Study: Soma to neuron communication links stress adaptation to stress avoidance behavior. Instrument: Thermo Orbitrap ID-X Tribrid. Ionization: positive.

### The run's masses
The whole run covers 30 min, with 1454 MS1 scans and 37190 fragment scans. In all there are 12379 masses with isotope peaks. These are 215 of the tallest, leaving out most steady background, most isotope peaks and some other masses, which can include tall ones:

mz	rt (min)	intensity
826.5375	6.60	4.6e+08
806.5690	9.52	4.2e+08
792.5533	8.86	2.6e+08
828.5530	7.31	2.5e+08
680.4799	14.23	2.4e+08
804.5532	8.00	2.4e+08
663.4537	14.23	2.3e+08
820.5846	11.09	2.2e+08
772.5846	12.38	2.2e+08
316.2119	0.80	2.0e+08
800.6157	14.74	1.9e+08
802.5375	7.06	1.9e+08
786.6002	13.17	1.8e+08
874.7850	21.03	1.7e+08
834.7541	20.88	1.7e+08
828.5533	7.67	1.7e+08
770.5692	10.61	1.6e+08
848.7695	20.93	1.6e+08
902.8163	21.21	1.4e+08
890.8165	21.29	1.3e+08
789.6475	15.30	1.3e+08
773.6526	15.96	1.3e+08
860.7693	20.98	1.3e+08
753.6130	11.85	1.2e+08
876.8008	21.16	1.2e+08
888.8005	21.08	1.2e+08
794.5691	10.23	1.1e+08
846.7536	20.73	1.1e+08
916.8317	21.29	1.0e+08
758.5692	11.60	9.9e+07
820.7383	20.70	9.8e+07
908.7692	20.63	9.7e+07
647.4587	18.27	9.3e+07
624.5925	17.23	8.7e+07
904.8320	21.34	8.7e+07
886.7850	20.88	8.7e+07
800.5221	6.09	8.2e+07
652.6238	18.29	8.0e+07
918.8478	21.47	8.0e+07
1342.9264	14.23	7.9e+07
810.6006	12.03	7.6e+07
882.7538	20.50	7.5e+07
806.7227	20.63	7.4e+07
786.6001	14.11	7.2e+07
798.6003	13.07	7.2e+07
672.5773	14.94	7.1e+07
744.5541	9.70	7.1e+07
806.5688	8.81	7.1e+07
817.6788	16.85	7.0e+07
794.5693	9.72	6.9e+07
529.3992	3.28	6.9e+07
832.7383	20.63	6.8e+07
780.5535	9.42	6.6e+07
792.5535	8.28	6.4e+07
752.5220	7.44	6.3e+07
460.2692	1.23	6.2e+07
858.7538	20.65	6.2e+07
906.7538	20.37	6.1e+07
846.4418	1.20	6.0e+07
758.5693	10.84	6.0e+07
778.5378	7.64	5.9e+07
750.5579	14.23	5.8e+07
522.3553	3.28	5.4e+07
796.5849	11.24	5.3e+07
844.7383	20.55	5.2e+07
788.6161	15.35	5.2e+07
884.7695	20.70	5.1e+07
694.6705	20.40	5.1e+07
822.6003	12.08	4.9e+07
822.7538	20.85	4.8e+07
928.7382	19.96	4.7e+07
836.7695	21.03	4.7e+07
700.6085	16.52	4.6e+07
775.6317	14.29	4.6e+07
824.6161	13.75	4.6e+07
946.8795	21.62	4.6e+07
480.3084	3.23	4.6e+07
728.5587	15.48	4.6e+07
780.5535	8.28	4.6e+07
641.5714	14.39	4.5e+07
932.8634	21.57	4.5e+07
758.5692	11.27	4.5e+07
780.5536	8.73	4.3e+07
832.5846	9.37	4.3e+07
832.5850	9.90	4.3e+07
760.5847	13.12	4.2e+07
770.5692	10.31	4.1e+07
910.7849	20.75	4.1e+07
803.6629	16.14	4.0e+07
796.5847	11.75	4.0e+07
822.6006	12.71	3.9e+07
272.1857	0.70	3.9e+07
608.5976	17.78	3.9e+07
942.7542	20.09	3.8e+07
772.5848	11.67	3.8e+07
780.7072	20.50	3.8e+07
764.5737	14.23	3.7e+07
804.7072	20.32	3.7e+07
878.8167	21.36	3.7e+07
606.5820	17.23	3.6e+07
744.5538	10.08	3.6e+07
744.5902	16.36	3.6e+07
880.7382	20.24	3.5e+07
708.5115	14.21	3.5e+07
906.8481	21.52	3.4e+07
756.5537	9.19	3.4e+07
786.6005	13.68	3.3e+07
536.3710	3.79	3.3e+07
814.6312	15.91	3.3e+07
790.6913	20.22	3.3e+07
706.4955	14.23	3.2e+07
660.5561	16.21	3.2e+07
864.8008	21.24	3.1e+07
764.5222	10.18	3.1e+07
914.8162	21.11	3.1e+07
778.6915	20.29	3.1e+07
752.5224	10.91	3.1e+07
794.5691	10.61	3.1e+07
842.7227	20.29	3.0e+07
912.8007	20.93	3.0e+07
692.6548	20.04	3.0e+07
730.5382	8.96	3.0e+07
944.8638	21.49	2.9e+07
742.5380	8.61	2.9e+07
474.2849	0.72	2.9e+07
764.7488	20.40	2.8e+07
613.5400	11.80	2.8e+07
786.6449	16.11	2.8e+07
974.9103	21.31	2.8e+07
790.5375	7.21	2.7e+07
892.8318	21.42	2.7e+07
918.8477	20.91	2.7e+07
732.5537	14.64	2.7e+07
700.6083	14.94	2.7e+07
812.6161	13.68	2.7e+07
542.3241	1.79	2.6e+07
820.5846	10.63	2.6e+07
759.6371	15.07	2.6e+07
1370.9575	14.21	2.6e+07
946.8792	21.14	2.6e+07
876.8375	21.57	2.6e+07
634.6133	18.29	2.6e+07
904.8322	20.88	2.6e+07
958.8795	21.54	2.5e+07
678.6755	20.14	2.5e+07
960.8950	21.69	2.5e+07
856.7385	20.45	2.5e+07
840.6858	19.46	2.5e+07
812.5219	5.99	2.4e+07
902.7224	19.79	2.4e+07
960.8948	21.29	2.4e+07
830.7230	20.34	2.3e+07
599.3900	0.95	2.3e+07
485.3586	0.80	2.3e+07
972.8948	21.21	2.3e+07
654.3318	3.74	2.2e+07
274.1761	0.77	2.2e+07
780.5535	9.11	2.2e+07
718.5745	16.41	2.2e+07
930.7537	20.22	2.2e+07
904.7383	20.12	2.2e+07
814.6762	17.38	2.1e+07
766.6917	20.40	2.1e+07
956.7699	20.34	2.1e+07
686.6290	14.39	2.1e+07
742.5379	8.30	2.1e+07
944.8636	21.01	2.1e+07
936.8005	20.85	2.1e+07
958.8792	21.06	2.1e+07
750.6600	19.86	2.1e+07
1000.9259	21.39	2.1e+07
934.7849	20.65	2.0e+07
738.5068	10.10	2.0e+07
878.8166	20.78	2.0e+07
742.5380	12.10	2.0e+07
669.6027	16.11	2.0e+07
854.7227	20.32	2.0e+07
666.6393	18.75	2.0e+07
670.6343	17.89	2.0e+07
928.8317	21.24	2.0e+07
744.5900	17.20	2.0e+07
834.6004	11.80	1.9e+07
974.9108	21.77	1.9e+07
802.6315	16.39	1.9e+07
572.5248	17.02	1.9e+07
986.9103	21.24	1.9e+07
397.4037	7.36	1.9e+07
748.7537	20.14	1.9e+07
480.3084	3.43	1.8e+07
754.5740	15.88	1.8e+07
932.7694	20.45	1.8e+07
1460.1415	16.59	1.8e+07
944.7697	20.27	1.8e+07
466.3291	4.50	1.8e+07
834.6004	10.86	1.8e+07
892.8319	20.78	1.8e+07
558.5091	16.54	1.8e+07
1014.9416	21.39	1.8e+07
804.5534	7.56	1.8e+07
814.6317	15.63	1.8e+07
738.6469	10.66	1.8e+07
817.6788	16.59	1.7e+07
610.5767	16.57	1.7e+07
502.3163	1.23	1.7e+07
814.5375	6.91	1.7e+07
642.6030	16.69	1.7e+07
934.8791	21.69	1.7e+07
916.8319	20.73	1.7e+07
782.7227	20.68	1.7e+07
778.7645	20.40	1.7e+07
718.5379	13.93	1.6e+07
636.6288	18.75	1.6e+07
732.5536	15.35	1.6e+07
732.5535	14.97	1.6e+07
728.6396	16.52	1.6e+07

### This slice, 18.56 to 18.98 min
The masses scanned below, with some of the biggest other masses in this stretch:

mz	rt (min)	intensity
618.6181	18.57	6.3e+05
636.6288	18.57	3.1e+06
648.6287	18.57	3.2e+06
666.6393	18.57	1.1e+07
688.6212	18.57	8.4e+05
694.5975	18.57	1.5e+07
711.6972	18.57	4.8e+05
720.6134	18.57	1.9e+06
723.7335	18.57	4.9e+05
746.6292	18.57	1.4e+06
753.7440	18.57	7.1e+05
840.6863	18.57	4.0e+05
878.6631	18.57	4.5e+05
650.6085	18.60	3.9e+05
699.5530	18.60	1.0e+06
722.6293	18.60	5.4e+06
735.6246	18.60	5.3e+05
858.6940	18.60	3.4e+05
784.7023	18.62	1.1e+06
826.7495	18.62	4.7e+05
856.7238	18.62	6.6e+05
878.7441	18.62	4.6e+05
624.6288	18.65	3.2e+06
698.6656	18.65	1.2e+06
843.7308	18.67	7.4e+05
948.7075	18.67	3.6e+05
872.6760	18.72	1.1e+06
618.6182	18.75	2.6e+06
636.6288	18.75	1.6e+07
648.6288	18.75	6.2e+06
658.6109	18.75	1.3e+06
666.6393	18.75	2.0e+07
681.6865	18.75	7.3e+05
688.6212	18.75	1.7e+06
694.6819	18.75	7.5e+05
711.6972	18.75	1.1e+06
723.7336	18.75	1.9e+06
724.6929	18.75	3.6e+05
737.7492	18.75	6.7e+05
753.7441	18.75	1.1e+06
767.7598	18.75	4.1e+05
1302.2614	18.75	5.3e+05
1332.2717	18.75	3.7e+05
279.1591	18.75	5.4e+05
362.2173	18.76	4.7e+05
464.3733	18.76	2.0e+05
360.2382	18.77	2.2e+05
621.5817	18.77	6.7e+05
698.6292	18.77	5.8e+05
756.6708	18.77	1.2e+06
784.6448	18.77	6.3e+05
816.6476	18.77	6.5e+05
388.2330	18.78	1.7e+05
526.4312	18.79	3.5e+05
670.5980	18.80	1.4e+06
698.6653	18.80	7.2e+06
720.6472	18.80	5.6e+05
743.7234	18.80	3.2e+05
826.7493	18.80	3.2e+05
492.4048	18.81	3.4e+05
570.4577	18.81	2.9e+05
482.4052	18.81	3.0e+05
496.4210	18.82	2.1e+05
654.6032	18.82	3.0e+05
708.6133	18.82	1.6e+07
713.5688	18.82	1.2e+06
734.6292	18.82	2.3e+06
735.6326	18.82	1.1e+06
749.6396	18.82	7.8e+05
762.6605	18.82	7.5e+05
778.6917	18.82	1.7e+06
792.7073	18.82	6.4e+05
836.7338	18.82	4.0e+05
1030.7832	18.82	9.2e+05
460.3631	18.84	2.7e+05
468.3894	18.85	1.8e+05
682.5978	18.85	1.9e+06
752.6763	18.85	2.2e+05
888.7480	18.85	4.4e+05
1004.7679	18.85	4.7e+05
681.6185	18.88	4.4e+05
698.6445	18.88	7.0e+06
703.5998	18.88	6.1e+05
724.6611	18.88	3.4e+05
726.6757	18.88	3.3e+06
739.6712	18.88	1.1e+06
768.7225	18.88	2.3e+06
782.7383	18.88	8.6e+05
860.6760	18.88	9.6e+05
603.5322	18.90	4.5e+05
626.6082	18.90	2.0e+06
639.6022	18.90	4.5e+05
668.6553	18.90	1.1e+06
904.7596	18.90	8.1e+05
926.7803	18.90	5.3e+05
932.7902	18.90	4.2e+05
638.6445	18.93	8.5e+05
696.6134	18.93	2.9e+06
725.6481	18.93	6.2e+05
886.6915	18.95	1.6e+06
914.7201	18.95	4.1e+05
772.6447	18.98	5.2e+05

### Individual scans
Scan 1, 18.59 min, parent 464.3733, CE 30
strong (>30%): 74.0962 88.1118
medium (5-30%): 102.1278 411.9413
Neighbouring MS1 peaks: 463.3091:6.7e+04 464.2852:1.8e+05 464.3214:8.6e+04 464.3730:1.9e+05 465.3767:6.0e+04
Ion formula C28H50NO4+; adduct and structure open.
Peak assignments: 74.0962: C4H12N+; 88.1118: C5H14N+; 102.1278: C6H16N+

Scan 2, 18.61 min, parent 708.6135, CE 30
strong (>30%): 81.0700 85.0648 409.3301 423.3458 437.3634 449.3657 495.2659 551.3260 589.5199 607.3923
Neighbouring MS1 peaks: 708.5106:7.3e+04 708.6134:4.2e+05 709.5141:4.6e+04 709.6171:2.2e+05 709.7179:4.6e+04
Ion formula C43H82NO6+; adduct and structure open.
Peak assignments: 81.0700: C6H9+; 85.0648: C5H9O+; 409.3301: C25H45O4+; 423.3458: C26H47O4+; 589.5199: C41H67NO+•

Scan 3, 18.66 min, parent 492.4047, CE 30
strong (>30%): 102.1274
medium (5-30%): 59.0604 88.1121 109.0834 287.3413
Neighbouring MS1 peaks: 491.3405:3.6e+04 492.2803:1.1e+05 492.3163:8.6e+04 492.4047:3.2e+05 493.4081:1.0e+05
Ion formula probably C30H54NO4+.
Peak assignments: 88.1121: C5H14N+; 102.1274: C6H16N+

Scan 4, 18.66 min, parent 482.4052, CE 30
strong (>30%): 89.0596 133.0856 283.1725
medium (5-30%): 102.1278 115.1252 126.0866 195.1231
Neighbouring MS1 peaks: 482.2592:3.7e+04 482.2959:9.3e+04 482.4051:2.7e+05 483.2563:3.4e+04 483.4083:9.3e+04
Ion C25H56NO7+, likely [M+NH4]+ of C25H52O7; structure open. Likely class: Organooxygen compounds.
Candidates for C25H52O7 [M+NH4]+, with the chance of each: 28% CCCCCCCCCCCCCOCCOCCOCCOCCOCCOCCO; 6% CCCCCCCCCCCC(C)OCCOCCOCCOCCOCCOCCO (in silico); 66% other
Peak assignments: 195.1231: C8H19O5+

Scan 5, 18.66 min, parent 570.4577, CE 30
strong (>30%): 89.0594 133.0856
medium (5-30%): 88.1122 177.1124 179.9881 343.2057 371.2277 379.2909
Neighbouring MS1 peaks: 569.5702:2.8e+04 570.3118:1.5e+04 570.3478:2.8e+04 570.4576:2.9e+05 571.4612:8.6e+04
Ion C29H64NO9+, likely [M+NH4]+ of C29H60O9; structure open. Likely class: Organooxygen compounds.
Candidates for C29H60O9 [M+NH4]+, with the chance of each: 26% CCCCCCCCCCCC(C)OCCOCCOCCOCCOCCOCCOCCOCCO; 14% CCCCCCCCCCCCCOCCOCCOCCOCCOCCOCCOCCOCCO; 4% CCCCCCCCCCC(CC)OCCOCCOCCOCCOCCOCCOCCOCCO (in silico); 3% CCCCCCC(CCCCCC)OCCOCCOCCOCCOCCOCCOCCOCCO (in silico); 53% other
Peak assignments: 89.0594: C4H9O2+; 133.0856: C6H13O3+; 177.1124: C8H17O4+; 371.2277: C16H35O9+ (C13H29N lost)

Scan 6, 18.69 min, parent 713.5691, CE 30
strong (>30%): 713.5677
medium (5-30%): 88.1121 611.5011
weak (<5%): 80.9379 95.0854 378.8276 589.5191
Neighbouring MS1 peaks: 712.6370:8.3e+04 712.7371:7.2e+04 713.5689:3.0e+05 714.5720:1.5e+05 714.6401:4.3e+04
Ion formula probably C43H78NaO6+.
Peak assignments: 95.0854: C7H11+; 589.5191: C38H69O4+ (C5H9NaO2 lost); 713.5677: precursor

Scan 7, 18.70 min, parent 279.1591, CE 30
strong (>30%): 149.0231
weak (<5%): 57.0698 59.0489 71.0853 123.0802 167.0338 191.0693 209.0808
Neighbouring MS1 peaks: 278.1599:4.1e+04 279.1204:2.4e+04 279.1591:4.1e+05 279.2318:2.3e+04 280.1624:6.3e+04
Tentatively MEHP, CCCCC(CC)COC(=O)c1ccccc1C(=O)O (C16H22O4, [M+H]+). Likely class: Benzene and substituted derivatives.
Candidates for C16H22O4 [M+H]+, with the chance of each: 65% MEHP, CCCCC(CC)COC(=O)c1ccccc1C(=O)O; 4% Octyl hydrogen phthalate, CCCCCCCCOC(=O)c1ccccc1C(=O)O; 31% other
Peak assignments: 57.0698: C4H9+; 149.0231: C8H5O3+ (C8H18O lost)

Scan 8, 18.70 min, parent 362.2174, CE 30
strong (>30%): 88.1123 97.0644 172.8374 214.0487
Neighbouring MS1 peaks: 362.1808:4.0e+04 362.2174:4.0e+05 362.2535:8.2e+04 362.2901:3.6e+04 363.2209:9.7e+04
Ion formula probably C17H32NO7+. This scan alone may not settle the call.
Peak assignments: 88.1123: C5H14N+; 97.0644: C6H9O+

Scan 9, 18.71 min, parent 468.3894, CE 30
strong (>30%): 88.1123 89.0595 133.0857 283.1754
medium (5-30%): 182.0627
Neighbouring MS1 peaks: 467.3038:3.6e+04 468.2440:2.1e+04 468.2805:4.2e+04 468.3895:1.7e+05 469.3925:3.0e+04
Ion formula probably C24H54NO7+.
Peak assignments: 283.1754: C12H27O7+ (C12H27N lost)

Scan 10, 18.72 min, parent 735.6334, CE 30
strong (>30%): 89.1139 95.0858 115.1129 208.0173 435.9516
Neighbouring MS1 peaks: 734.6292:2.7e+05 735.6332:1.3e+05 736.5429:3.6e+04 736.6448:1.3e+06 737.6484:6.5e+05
Ion formula probably C45H84NO6+. The selected precursor is its M+1 isotope peak.

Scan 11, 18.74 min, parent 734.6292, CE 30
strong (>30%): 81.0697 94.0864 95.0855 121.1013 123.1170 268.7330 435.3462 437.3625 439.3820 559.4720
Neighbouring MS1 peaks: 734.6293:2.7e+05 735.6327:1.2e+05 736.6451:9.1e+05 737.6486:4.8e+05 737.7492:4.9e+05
Ion formula probably C45H84NO6+.
Peak assignments: 81.0697: C6H9+; 95.0855: C7H11+; 121.1013: C9H13+; 123.1170: C9H15+; 435.3462: C27H47O4+; 437.3625: C27H49O4+; 559.4720: C36H63O4+ (C9H21NO2 lost)

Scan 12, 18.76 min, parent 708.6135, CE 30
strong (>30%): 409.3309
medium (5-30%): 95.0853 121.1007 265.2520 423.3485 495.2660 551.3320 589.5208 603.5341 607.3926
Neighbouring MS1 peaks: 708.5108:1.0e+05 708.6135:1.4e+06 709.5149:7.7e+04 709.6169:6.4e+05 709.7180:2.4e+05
Ion formula probably C43H82NO6+.
Peak assignments: 95.0853: C7H11+; 121.1007: C9H13+; 265.2520: C18H33O+; 409.3309: C25H45O4+; 589.5208: C41H67NO+•; 603.5341: C39H71O4+ (C4H11NO2 lost)

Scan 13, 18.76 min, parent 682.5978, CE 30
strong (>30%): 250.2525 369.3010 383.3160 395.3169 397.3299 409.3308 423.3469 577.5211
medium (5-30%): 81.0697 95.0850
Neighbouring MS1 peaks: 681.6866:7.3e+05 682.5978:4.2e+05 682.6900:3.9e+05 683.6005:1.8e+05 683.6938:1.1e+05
Ion formula C41H80NO6+; adduct and structure open.
Peak assignments: 81.0697: C6H9+; 95.0850: C7H11+; 250.2525: C17H32N+; 369.3010: C25H39NO+•; 383.3160: C23H43O4+; 397.3299: C24H45O4+; 409.3308: C25H45O4+; 423.3469: C26H47O4+; 577.5211: C40H67NO+•

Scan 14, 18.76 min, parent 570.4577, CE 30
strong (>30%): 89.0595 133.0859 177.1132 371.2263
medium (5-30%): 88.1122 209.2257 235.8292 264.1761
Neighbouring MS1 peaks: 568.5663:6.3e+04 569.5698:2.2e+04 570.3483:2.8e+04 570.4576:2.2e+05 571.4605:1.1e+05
Ion C29H64NO9+, likely [M+NH4]+ of C29H60O9; structure open.
Candidates for C29H60O9 [M+NH4]+, with the chance of each: 26% CCCCCCCCCCCC(C)OCCOCCOCCOCCOCCOCCOCCOCCO; 14% CCCCCCCCCCCCCOCCOCCOCCOCCOCCOCCOCCOCCO; 4% CCCCCCCCCCC(CC)OCCOCCOCCOCCOCCOCCOCCOCCO (in silico); 3% CCCCCCC(CCCCCC)OCCOCCOCCOCCOCCOCCOCCOCCO (in silico); 53% other
Peak assignments: 89.0595: C4H9O2+; 133.0859: C6H13O3+; 209.2257: C15H29+; 371.2263: C16H35O9+ (C13H29N lost)

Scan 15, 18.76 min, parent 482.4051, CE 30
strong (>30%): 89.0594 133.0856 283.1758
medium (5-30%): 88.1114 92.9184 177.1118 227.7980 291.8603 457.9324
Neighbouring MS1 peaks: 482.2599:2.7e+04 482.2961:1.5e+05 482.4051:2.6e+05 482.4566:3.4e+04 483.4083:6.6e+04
Ion C25H56NO7+, likely [M+NH4]+ of C25H52O7; structure open.
Candidates for C25H52O7 [M+NH4]+, with the chance of each: 28% CCCCCCCCCCCCCOCCOCCOCCOCCOCCOCCO; 6% CCCCCCCCCCCC(C)OCCOCCOCCOCCOCCOCCO (in silico); 66% other

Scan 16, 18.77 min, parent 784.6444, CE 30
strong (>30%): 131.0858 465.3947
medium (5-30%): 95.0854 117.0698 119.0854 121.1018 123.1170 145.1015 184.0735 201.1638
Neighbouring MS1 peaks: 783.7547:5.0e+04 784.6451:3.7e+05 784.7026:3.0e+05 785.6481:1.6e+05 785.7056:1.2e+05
Ion formula C49H86NO6+; adduct and structure open.
Peak assignments: 95.0854: C7H11+; 117.0698: C9H9+; 119.0854: C9H11+; 121.1018: C9H13+; 123.1170: C9H15+; 131.0858: C10H11+; 145.1015: C11H13+; 201.1638: C15H21+; 465.3947: C32H51NO+•

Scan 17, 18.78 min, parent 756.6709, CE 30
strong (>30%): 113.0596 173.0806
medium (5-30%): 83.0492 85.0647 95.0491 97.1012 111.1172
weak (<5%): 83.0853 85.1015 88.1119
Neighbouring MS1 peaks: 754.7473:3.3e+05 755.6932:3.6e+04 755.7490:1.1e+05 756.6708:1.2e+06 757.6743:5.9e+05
Ion C45H90NO7+, likely [M+NH4]+ of C45H86O7; structure open.
Peak assignments: 83.0492: C5H7O+; 85.0647: C5H9O+; 95.0491: C6H7O+; 97.1012: C7H13+; 111.1172: C8H15+; 113.0596: C6H9O2+; 173.0806: C8H13O4+

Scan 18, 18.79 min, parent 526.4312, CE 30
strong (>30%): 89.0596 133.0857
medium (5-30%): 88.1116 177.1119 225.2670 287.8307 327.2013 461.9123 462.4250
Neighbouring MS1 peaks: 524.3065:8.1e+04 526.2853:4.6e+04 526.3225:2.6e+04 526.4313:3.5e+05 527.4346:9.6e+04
Ion C27H60NO8+, likely [M+NH4]+ of C27H56O8; structure open.
Candidates for C27H56O8 [M+NH4]+, with the chance of each: 19% CCCCCCCCCCCCCOCCOCCOCCOCCOCCOCCOCCO; 10% CCCCCCCCCCCC(C)OCCOCCOCCOCCOCCOCCOCCO (in silico); 71% other
Peak assignments: 327.2013: C14H31O8+ (C13H29N lost)

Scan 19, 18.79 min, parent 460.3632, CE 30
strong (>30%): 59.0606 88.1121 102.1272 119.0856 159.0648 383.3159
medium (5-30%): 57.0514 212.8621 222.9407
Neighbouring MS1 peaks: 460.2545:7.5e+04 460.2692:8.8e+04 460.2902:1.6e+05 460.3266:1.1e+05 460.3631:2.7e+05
Ion formula C25H50NO6+; adduct and structure open.
Peak assignments: 119.0856: C9H11+; 159.0648: C7H11O4+; 383.3159: C23H43O4+ (C2H7NO2 lost)

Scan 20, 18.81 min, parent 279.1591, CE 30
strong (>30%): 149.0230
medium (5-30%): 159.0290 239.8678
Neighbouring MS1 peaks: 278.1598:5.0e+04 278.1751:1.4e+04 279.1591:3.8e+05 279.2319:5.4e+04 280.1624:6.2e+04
Ion formula C16H23O4+; adduct and structure open. Likely class: Benzene and substituted derivatives.
Candidates for C16H22O4 [M+H]+, with the chance of each: 26% Dibutyl phthalate, CCCCOC(=O)c1ccccc1C(=O)OCCCC; 6% Diisobutyl phthalate, CC(C)COC(=O)c1ccccc1C(=O)OCC(C)C; 5% Octyl hydrogen phthalate, CCCCCCCCOC(=O)c1ccccc1C(=O)O; 63% other
Peak assignments: 149.0230: C8H5O3+ (C8H18O lost)

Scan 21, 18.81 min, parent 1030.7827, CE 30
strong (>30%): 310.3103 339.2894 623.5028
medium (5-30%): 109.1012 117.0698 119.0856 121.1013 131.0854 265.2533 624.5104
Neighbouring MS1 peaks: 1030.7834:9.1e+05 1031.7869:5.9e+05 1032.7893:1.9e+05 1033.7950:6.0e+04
Ion C61H109NO9P+, likely [M+H]+ of C61H108NO9P; structure open.
Candidates for C61H108NO9P [M+H]+, with the chance of each: 28% CCC=CCC=CCC=CCC=CCC=CCCCC(=O)OC(COC(=O)CCCCCCCC=CCCCCCCCC)COP(=O)(O)OCCNC(=O)CCCCCCCCCCCCCCCCC; 19% CCC=CCC=CCC=CCC=CCC=CCCCC(=O)OCC(COP(=O)(O)OCCNC(=O)CCCCCCCCCCCCCCCCC)OC(=O)CCCCCCCC=CCCCCCCCC; 53% other
Peak assignments: 109.1012: C8H13+; 117.0698: C9H9+; 119.0856: C9H11+; 121.1013: C9H13+; 131.0854: C10H11+; 310.3103: C20H40NO+; 339.2894: C21H39O3+; 623.5028: C41H67O4+; 624.5104: C37H71NO4P+

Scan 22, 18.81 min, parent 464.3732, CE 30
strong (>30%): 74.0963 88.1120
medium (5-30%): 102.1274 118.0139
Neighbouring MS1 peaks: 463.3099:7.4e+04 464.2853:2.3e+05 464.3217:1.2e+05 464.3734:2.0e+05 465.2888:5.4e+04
Ion formula C28H50NO4+; adduct and structure open.
Peak assignments: 74.0963: C4H12N+; 88.1120: C5H14N+; 102.1274: C6H16N+; 118.0139: C3H4NO4+

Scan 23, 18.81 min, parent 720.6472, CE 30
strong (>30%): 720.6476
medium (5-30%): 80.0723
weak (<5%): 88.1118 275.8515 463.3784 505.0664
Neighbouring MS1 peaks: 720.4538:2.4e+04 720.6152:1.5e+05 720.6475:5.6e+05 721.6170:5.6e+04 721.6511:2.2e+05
Ion formula C43H87NNaO5+; adduct and structure open. Another ion of the same compound would help confirm this.

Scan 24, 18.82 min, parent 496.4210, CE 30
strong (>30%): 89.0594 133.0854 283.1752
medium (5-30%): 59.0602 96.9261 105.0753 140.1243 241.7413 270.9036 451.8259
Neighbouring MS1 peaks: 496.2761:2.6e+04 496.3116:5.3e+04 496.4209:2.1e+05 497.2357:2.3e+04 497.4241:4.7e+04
Ion formula probably C26H58NO7+.
Candidates for C26H54O7 [M+NH4]+, with the chance of each: 22% 3,6,9,12,15,18-Hexaoxadotriacontan-1-ol, CCCCCCCCCCCCCCOCCOCCOCCOCCOCCOCCO; 78% other
Peak assignments: 283.1752: C12H27O7+

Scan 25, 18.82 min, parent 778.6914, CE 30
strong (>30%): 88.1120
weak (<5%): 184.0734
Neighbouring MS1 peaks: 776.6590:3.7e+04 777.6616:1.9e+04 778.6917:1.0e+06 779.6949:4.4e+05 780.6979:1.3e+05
Ion formula probably C48H92NO6+. This scan alone may not settle the call.

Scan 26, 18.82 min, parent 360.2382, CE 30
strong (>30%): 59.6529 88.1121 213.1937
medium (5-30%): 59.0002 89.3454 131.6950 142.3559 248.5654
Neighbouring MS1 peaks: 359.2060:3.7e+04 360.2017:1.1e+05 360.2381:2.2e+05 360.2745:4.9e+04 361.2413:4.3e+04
Ion formula probably C18H34NO6+. This scan alone may not settle the call.

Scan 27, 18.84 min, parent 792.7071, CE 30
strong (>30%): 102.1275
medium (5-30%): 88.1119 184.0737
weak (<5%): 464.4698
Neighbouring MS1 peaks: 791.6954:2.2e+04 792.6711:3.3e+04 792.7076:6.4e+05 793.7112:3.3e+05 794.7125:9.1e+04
Ion formula probably C49H94NO6+.
Peak assignments: 88.1119: C5H14N+; 102.1275: C6H16N+

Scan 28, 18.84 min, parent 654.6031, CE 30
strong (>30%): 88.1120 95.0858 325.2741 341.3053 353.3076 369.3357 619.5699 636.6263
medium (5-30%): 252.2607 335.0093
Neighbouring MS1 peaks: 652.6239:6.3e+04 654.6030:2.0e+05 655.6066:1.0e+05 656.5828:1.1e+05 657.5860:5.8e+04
Ion formula C40H80NO5+; adduct and structure open.
Peak assignments: 95.0858: C7H11+; 325.2741: C20H37O3+; 341.3053: C21H41O3+; 353.3076: C25H39N+•; 369.3357: C23H45O3+

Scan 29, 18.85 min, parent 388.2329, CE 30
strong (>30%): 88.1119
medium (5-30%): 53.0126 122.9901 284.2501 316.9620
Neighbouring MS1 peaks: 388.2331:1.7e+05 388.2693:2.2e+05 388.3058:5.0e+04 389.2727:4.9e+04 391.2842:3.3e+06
Ion formula probably C19H34NO7+. This scan alone may not settle the call. The spectrum may be mixed.
Peak assignments: 88.1119: C5H14N+

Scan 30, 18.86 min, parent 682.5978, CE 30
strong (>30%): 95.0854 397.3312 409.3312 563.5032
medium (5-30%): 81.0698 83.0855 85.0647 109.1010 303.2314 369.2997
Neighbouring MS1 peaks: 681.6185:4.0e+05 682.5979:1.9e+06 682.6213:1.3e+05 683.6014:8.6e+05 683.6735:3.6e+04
Ion formula probably C41H80NO6+.
Peak assignments: 81.0698: C6H9+; 83.0855: C6H11+; 85.0647: C5H9O+; 95.0854: C7H11+; 109.1010: C8H13+; 303.2314: C20H31O2+; 369.2997: C22H41O4+; 397.3312: C24H45O4+; 409.3312: C25H45O4+; 563.5032: C36H67O4+ (C5H13NO2 lost)

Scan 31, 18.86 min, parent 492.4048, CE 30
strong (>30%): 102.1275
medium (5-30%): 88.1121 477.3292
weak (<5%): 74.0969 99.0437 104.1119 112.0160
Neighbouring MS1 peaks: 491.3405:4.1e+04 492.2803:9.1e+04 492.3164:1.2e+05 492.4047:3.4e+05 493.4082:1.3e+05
Ion formula probably C30H54NO4+. This scan alone may not settle the call.
Peak assignments: 74.0969: C4H12N+; 88.1121: C5H14N+; 99.0437: C5H7O2+; 102.1275: C6H16N+

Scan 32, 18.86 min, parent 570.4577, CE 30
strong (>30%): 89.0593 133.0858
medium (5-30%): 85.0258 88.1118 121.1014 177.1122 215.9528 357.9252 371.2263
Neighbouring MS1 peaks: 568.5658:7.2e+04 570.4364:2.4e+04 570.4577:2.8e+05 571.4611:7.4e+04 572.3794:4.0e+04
Ion formula C29H64NO9+; adduct and structure open.
Peak assignments: 89.0593: C4H9O2+; 121.1014: C9H13+; 133.0858: C6H13O3+; 177.1122: C8H17O4+; 371.2263: C16H35O9+ (C13H29N lost)

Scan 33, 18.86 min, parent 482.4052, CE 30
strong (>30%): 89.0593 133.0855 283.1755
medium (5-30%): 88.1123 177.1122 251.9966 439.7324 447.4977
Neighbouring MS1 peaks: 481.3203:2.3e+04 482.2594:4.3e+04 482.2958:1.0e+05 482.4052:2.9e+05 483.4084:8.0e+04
Ion C25H56NO7+, likely [M+NH4]+ of C25H52O7; structure open.
Candidates for C25H52O7 [M+NH4]+, with the chance of each: 28% CCCCCCCCCCCCCOCCOCCOCCOCCOCCOCCO; 6% CCCCCCCCCCCC(C)OCCOCCOCCOCCOCCOCCO (in silico); 66% other
Peak assignments: 283.1755: C12H27O7+ (C13H29N lost)

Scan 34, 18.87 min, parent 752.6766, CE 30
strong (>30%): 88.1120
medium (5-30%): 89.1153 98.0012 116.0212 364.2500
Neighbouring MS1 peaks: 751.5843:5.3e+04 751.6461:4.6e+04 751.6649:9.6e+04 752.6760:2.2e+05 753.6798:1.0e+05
Ion formula probably C46H90NO6+. This scan alone may not settle the call.

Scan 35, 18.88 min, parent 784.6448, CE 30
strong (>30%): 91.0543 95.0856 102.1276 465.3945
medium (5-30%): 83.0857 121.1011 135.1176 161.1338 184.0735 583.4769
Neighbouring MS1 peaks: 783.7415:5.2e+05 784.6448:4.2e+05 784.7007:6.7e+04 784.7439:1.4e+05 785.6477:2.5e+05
Ion formula probably C49H86NO6+.
Peak assignments: 83.0857: C6H11+; 91.0543: C7H7+; 95.0856: C7H11+; 121.1011: C9H13+; 465.3945: C32H51NO+•

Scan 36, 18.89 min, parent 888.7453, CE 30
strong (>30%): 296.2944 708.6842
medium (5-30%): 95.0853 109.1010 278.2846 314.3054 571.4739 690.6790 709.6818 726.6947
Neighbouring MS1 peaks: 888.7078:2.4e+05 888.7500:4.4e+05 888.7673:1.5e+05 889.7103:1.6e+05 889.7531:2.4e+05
Low-mass fragments fit 109.1010 C8H13+, 95.0853 C7H11+.

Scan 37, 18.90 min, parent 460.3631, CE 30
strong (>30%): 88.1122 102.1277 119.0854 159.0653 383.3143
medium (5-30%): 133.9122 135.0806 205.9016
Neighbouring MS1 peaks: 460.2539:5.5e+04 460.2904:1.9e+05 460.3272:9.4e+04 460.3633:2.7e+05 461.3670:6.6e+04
Ion formula C25H50NO6+; adduct and structure open.
Peak assignments: 119.0854: C9H11+; 135.0806: C9H11O+; 159.0653: C7H11O4+; 383.3143: C23H43O4+ (C2H7NO2 lost)

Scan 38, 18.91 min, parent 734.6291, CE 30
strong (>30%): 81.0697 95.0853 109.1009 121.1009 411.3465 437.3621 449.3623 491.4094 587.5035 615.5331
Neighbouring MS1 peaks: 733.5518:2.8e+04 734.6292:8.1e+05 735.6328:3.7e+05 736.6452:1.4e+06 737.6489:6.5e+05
Ion formula C45H84NO6+; adduct and structure open.
Peak assignments: 81.0697: C6H9+; 95.0853: C7H11+; 109.1009: C8H13+; 121.1009: C9H13+; 411.3465: C25H47O4+; 437.3621: C27H49O4+; 449.3623: C28H49O4+; 491.4094: C31H55O4+; 587.5035: C38H67O4+ (C7H17NO2 lost); 615.5331: C40H71O4+ (C5H13NO2 lost)

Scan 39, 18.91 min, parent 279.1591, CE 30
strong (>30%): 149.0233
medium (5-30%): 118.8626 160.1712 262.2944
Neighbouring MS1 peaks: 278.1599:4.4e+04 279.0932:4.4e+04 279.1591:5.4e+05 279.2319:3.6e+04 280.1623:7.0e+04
Ion formula C16H23O4+; adduct and structure open.
Candidates for C16H22O4 [M+H]+, with the chance of each: 26% Dibutyl phthalate, CCCCOC(=O)c1ccccc1C(=O)OCCCC; 5% Octyl hydrogen phthalate, CCCCCCCCOC(=O)c1ccccc1C(=O)O; 5% Diisobutyl phthalate, CC(C)COC(=O)c1ccccc1C(=O)OCC(C)C; 4% MEHP, CCCCC(CC)COC(=O)c1ccccc1C(=O)O; 60% other
Peak assignments: 149.0233: C8H5O3+ (C8H18O lost)

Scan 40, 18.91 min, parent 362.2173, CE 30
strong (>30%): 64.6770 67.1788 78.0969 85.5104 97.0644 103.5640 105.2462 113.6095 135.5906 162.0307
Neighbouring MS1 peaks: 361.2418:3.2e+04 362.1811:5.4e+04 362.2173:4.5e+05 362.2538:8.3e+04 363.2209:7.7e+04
Ion formula probably C17H32NO7+. This scan alone may not settle the call. Some main peaks are unassigned, so the spectrum may be mixed.

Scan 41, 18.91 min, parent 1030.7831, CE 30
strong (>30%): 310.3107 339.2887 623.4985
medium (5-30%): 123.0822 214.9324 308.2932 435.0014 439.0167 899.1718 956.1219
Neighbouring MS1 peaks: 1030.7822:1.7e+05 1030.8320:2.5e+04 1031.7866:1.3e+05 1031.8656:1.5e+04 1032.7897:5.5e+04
Ion formula probably C61H109NO9P+.
Candidates for C61H108NO9P [M+H]+, with the chance of each: 8% CCC=CCC=CCC=CCC=CCC=CCCCC(=O)OC(COC(=O)CCCCC=CCCCCCCCCCCC)COP(=O)(O)OCCNC(=O)CCCCCCCCCCCCCCCCC; 5% CCC=CCC=CCC=CCC=CCC=CCCCC(=O)OCC(COP(=O)(O)OCCNC(=O)CCCCCCCCCCCCCCCCC)OC(=O)CCCCCCCC=CCCCCCCCC; 5% CCC=CCC=CCC=CCC=CCC=CCCCC(=O)OCC(COP(=O)(O)OCCNC(=O)CCCCCCCCCCCCCCCCC)OC(=O)CCCCCCCCCC=CCCCCCC; 5% CCC=CCC=CCC=CCC=CCC=CCCCC(=O)OCC(COP(=O)(O)OCCNC(=O)CCCCCCCCCCCCCCCCC)OC(=O)CCCCC=CCCCCCCCCCCC; 4% CCC=CCC=CCC=CCC=CCC=CCCCC(=O)OC(COC(=O)CCCCCCCC=CCCCCCCCC)COP(=O)(O)OCCNC(=O)CCCCCCCCCCCCCCCCC; 73% other
Peak assignments: 310.3107: C20H40NO+; 339.2887: C21H39O3+; 623.4985: C34H72O7P+

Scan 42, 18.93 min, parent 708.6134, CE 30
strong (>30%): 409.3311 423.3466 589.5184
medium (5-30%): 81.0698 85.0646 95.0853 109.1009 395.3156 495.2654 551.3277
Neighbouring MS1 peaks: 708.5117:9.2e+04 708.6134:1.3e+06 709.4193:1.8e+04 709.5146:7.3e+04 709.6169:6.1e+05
[M+NH4]+ of TG 40:2, C43H78O6 (rule-based lipid annotation).
Peak assignments: 81.0698: C6H9+; 85.0646: C5H9O+; 95.0853: C7H11+; 109.1009: C8H13+; 395.3156: C24H43O4+; 409.3311: C25H45O4+; 423.3466: C26H47O4+; 589.5184: C38H69O4+ (C5H13NO2 lost)

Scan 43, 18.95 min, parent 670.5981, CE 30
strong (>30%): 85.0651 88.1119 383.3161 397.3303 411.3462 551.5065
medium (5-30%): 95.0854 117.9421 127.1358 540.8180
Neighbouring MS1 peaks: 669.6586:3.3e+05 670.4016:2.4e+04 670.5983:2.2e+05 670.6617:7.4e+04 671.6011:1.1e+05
Ion formula C40H80NO6+; adduct and structure open.
Peak assignments: 85.0651: C5H9O+; 95.0854: C7H11+; 397.3303: C24H45O4+; 411.3462: C25H47O4+; 551.5065: C38H65NO+•

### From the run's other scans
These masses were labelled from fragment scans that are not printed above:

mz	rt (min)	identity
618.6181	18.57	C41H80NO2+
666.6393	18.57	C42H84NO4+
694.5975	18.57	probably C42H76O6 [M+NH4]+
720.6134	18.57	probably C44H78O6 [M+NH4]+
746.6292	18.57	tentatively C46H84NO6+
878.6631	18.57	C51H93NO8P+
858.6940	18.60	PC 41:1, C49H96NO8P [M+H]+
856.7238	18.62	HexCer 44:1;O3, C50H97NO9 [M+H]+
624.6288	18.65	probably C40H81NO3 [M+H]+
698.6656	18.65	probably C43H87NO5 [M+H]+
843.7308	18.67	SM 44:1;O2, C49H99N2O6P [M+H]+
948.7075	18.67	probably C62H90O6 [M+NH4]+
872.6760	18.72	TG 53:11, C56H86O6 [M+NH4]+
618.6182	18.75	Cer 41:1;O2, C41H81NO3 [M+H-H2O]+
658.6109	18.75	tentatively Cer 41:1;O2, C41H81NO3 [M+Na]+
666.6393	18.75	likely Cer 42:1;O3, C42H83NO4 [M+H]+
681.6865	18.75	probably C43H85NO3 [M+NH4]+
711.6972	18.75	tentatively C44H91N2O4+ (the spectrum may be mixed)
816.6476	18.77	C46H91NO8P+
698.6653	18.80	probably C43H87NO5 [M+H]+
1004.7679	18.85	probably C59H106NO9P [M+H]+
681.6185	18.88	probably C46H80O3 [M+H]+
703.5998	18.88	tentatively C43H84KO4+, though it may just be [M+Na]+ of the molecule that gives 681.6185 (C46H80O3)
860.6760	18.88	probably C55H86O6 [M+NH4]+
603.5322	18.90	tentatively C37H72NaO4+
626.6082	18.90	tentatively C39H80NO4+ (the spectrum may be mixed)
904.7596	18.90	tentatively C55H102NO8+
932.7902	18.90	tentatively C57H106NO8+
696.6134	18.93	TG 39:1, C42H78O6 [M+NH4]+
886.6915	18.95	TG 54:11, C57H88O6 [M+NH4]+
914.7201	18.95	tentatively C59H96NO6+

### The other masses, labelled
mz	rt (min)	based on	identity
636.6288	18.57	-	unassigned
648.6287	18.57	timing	probably [M+H-H2O]+ of the molecule that gives 666.6393 (C42H83NO4)
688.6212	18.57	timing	probably [M+Na]+ of the molecule that gives 666.6393 (C42H83NO4)
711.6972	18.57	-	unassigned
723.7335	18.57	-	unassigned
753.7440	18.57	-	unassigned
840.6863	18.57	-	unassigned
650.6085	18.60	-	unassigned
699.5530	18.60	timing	probably [M+Na]+ of the molecule that gives 694.5975 (C42H76O6)
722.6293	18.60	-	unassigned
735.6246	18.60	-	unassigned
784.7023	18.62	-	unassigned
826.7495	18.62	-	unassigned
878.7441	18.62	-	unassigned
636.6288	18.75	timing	probably [M+H]+ of the molecule that gives 618.6182 (Cer 41:1;O2)
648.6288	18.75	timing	probably [M+H-H2O]+ of the molecule that gives 666.6393 (likely Cer 42:1;O3)
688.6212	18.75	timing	probably [M+Na]+ of the molecule that gives 666.6393 (likely Cer 42:1;O3)
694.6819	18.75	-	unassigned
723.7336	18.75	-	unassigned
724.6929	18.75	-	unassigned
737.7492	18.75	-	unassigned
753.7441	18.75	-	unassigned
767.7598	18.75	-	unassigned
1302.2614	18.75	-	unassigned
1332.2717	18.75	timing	probably [2M+H]+ of the molecule that gives 666.6393 (likely Cer 42:1;O3)
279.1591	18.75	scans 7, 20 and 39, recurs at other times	tentatively MEHP, C16H22O4 [M+H]+, usually a lab contaminant (perhaps background, or a peak's tail)
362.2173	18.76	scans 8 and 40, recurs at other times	tentatively C17H32NO7+ (perhaps background, or a peak's tail)
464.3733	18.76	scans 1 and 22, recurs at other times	C28H50NO4+ (perhaps background, or a peak's tail)
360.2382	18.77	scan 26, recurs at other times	tentatively C18H34NO6+ (perhaps background, or a peak's tail)
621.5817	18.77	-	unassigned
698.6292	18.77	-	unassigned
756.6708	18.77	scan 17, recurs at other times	probably C45H86O7 [M+NH4]+ (perhaps background, or a peak's tail)
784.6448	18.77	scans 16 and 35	C49H86NO6+
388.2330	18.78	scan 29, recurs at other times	tentatively C19H34NO7+ (the spectrum may be mixed) (perhaps background, or a peak's tail)
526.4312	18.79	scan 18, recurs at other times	probably C27H56O8 [M+NH4]+ (perhaps background, or a peak's tail)
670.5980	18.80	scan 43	C40H80NO6+
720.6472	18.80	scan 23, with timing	probably [M+Na]+ of the molecule that gives 698.6653 (C43H87NO5)
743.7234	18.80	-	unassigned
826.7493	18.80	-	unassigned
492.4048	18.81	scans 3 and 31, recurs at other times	tentatively C30H54NO4+ (perhaps background, or a peak's tail)
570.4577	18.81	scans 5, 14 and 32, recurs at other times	probably C29H60O9 [M+NH4]+ (perhaps background, or a peak's tail)
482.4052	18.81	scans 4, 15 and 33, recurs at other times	probably C25H52O7 [M+NH4]+ (perhaps background, or a peak's tail)
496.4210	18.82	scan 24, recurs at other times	tentatively C26H58NO7+ (perhaps background, or a peak's tail)
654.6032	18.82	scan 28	C40H80NO5+
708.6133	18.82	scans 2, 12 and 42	TG 40:2, C43H78O6 [M+NH4]+
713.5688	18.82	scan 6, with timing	probably [M+Na]+ of the molecule that gives 708.6133 (TG 40:2)
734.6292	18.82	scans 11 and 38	tentatively C45H84NO6+
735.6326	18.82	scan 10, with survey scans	probably an isotope peak of 734.6292
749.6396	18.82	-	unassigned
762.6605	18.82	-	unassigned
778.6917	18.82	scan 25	tentatively C48H92NO6+
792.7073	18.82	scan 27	tentatively C49H94NO6+
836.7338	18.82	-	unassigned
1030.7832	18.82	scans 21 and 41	probably C61H108NO9P [M+H]+
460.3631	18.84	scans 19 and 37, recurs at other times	C25H50NO6+ (perhaps background, or a peak's tail)
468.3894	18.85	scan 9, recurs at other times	tentatively C24H54NO7+ (perhaps background, or a peak's tail)
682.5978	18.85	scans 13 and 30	C41H80NO6+
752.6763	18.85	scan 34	tentatively C46H90NO6+
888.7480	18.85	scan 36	unassigned
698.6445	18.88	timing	probably [M+NH4]+ of the molecule that gives 681.6185 (C46H80O3)
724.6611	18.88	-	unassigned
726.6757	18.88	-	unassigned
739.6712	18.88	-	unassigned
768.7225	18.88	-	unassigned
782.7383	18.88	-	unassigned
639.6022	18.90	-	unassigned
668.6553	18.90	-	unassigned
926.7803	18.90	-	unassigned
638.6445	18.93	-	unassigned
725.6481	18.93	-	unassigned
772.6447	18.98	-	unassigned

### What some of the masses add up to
- At 18.57 min, 2 masses probably come from one molecule, C42H76O6: 694.5975 [M+NH4]+ and 699.5530 [M+Na]+.
- At 18.57 min, 3 masses probably come from one molecule, C42H83NO4: 666.6393 [M+H]+, 688.6212 [M+Na]+ and 648.6287 [M+H-H2O]+.
- At 18.75 min, 4 masses probably come from one molecule, likely Cer 42:1;O3 (C42H83NO4): 666.6393 [M+H]+, 688.6212 [M+Na]+, 648.6288 [M+H-H2O]+ and 1332.2717 [2M+H]+.
- At 18.75 min, 2 masses probably come from one molecule, Cer 41:1;O2 (C41H81NO3): 618.6182 [M+H-H2O]+ and 636.6288 [M+H]+.
- At 18.80 min, 2 masses probably come from one molecule, C43H87NO5: 698.6653 [M+H]+ and 720.6472 [M+Na]+.
- At 18.82 min, 2 masses probably come from one molecule, TG 40:2 (C43H78O6): 708.6133 [M+NH4]+ and 713.5688 [M+Na]+.
- At 18.88 min, 2 masses probably come from one molecule, C46H80O3: 681.6185 [M+H]+ and 698.6445 [M+NH4]+.